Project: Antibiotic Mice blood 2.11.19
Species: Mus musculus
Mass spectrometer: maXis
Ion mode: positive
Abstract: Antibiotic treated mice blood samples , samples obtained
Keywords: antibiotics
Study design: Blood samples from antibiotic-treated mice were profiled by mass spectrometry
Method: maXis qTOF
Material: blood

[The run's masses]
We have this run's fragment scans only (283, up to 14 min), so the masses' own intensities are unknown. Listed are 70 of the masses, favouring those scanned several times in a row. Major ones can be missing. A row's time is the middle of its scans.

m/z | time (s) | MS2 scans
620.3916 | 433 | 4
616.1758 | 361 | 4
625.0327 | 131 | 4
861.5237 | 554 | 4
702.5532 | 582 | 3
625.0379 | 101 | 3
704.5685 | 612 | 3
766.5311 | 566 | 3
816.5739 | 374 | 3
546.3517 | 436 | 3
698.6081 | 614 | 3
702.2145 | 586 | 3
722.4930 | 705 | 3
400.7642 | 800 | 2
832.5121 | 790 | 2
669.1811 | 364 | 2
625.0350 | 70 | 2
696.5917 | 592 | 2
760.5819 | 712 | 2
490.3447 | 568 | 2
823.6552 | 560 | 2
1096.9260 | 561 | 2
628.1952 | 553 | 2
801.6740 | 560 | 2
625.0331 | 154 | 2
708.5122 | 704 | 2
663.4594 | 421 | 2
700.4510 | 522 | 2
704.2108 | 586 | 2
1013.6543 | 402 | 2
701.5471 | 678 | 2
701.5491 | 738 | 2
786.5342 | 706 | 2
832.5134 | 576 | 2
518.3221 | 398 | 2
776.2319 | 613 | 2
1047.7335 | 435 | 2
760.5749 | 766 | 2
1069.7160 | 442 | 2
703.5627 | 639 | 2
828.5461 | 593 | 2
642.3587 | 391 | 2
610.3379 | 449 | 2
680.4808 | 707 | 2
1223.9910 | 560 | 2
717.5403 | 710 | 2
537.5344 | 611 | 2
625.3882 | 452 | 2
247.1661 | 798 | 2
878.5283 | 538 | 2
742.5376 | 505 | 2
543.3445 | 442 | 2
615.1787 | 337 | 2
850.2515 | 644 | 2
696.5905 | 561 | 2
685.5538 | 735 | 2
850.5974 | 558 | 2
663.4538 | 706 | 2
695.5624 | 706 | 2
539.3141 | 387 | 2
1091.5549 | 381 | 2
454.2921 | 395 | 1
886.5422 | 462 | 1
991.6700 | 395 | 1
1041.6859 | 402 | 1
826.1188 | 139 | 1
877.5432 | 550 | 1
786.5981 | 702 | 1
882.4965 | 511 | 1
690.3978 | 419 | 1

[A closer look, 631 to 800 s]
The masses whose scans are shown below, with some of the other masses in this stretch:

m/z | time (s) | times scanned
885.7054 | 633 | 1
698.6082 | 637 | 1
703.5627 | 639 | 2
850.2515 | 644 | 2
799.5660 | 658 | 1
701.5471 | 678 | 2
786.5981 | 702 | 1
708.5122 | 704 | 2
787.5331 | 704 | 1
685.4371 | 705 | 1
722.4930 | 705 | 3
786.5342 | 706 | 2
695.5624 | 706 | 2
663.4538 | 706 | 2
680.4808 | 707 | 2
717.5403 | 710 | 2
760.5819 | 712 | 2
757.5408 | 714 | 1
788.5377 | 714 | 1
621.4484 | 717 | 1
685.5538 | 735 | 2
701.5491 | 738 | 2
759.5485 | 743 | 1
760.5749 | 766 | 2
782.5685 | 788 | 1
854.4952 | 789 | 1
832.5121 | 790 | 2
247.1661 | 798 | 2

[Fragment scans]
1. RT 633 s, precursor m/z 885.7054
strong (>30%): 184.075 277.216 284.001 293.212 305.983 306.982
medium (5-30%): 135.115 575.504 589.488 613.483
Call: Best ion formula, uncertain: C50H98N2O8P+.

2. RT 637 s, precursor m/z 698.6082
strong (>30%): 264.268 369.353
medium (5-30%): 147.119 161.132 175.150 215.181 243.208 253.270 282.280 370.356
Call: Assigned ions: 369.353 C27H45+, 282.280 C18H36NO+, 264.268 C18H34N+, 243.208 C18H27+, 161.132 C12H17+. Best ion formula, uncertain: C45H80NO4+. (p = 0.61)

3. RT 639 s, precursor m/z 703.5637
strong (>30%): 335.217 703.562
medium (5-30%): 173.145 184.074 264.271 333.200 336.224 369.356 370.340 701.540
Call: Probably CE 18:2;O2, C45H76O4, as [M+Na]+. This scan alone may not settle the call. (p = 0.71)

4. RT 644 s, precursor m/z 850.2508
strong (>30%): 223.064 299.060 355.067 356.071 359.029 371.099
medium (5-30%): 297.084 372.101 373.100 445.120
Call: Likely siloxane background ion. (p = 0.95)

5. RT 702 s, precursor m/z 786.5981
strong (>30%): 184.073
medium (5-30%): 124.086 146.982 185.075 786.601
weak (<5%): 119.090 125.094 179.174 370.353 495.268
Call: Ion formula C44H85NO8P+; adduct and structure open. (p = 0.92)

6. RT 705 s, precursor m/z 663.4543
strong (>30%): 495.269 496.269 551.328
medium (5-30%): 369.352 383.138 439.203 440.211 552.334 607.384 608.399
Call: Assigned product ions: 551.328 C34H48O4P+, 439.203 C26H32O4P+, 383.138 C22H24O4P+. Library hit: Tris(2,4-di-tert-butylphenyl)phosphate; C42H63O4P; [M+H]+; CC(C)(C)c1ccc(OP(=O)(Oc2ccc(C(C)(C)C)cc2C(C)(C)C)Oc2ccc(C(C)(C)C)cc2C(C)(C)C)c(C(C)(C)C)c1. Isomers are not excluded.

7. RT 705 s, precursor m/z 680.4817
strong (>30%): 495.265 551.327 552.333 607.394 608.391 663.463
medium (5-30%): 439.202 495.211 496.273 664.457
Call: Comes out with scan 6, and together they fit one molecule, C42H63O4P, as [M+H]+ there and [M+NH4]+ here. Fragments: 607.394 C38H56O4P+, 551.327 C34H48O4P+, 495.265 C30H40O4P+. Likely Tris(2,4-di-tert-butylphenyl)phosphate, CC(C)(C)c1ccc(OP(=O)(Oc2ccc(C(C)(C)C)cc2C(C)(C)C)Oc2ccc(C(C)(C)C)cc2C(C)(C)C)c(C(C)(C)C)c1 (C42H63O4P, [M+NH4]+). (p = 0.80). Class: Organic phosphoric acids and derivatives.
Possible structures for C42H63O4P [M+NH4]+ (probability):
Tris(2,4-di-tert-butylphenyl)phosphate, CC(C)(C)c1ccc(OP(=O)(Oc2ccc(C(C)(C)C)cc2C(C)(C)C)Oc2ccc(C(C)(C)C)cc2C(C)(C)C)c(C(C)(C)C)c1 0.80
none of these 0.20

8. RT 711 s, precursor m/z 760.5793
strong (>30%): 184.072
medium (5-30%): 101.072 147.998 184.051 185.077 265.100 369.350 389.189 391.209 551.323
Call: Best ion formula, uncertain: C42H83NO8P+. (p = 0.73)

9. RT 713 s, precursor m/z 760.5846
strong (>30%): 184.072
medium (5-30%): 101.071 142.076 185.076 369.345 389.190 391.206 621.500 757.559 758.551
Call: C42H83NO8P+; most likely C42H82NO8P as [M+H]+. No structure assigned. (p = 0.95) Class: Glycerophospholipids.

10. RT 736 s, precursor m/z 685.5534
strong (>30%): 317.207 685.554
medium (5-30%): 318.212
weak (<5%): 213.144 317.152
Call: C45H74NaO3+; most likely C45H74O3 as [M+Na]+. No structure assigned. (p = 0.82) Class: Steroids and steroid derivatives.

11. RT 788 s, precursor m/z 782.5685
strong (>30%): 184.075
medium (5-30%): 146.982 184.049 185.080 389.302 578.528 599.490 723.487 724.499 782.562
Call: Fragments: 723.487 C39H73NaO8P+, 146.982 C2H5NaO4P+. Ion formula C42H82NNaO8P+; adduct and structure open. (p = 0.97) Class: Glycerophospholipids.

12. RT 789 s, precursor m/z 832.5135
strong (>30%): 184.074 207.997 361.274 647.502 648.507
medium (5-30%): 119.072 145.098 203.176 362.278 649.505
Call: Probably PS 40:8, C46H74NO10P, as [M+H]+. (p = 0.76)

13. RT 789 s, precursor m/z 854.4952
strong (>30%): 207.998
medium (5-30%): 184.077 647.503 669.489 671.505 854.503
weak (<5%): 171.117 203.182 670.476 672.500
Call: Comes out with scan 12, and together they fit one molecule, C46H74NO10P, as [M+H]+ there and [M+Na]+ here. The ion is then C46H74NNaO10P+.

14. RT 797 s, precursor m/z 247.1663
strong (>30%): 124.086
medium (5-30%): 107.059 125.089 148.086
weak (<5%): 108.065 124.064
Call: Assigned ions: 148.086 C8H10N3+, 124.086 C6H10N3+, 107.059 C6H7N2+. Best ion formula, uncertain: C12H19N6+. (p = 0.74)

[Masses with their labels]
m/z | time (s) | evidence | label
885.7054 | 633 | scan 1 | tentatively C50H98N2O8P+
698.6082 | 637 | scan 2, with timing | probably [M+NH4]+ of the molecule that gives 703.5627 (likely CE 18:2;O2)
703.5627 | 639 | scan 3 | likely CE 18:2;O2, C45H76O4 [M+Na]+
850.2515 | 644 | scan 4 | probably a siloxane background ion
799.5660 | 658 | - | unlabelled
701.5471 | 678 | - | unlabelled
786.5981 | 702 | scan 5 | C44H85NO8P+
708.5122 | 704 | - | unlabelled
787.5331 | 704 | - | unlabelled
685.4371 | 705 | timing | probably [M+Na]+ of the molecule that gives 663.4538 (putatively Tris(2,4-di-tert-butylphenyl)phosphate), usually a lab contaminant
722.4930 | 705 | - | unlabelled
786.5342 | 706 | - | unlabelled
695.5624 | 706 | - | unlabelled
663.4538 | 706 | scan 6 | putatively Tris(2,4-di-tert-butylphenyl)phosphate, C42H63O4P [M+H]+, usually a lab contaminant
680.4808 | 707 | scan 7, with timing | probably [M+NH4]+ of the molecule that gives 663.4538 (putatively Tris(2,4-di-tert-butylphenyl)phosphate), usually a lab contaminant
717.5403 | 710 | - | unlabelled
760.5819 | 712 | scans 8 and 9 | probably C42H82NO8P [M+H]+
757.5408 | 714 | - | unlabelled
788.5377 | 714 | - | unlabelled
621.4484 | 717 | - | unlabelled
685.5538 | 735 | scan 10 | probably C45H74O3 [M+Na]+
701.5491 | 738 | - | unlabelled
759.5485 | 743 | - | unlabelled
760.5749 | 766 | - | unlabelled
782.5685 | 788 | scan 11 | C42H82NNaO8P+
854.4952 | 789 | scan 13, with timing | probably [M+Na]+ of the molecule that gives 832.5121 (likely PS 40:8)
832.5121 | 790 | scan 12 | likely PS 40:8, C46H74NO10P [M+H]+
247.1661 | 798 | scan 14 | tentatively C12H19N6+

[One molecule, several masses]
- At 639 s, 2 masses probably come from one molecule, likely CE 18:2;O2 (C45H76O4): 703.5627 [M+Na]+ and 698.6082 [M+NH4]+.
- At 706 s, 3 masses probably come from one molecule, putatively Tris(2,4-di-tert-butylphenyl)phosphate (C42H63O4P), usually a lab contaminant: 663.4538 [M+H]+, 685.4371 [M+Na]+ and 680.4808 [M+NH4]+.
- At 790 s, 2 masses probably come from one molecule, likely PS 40:8 (C46H74NO10P): 832.5121 [M+H]+ and 854.4952 [M+Na]+.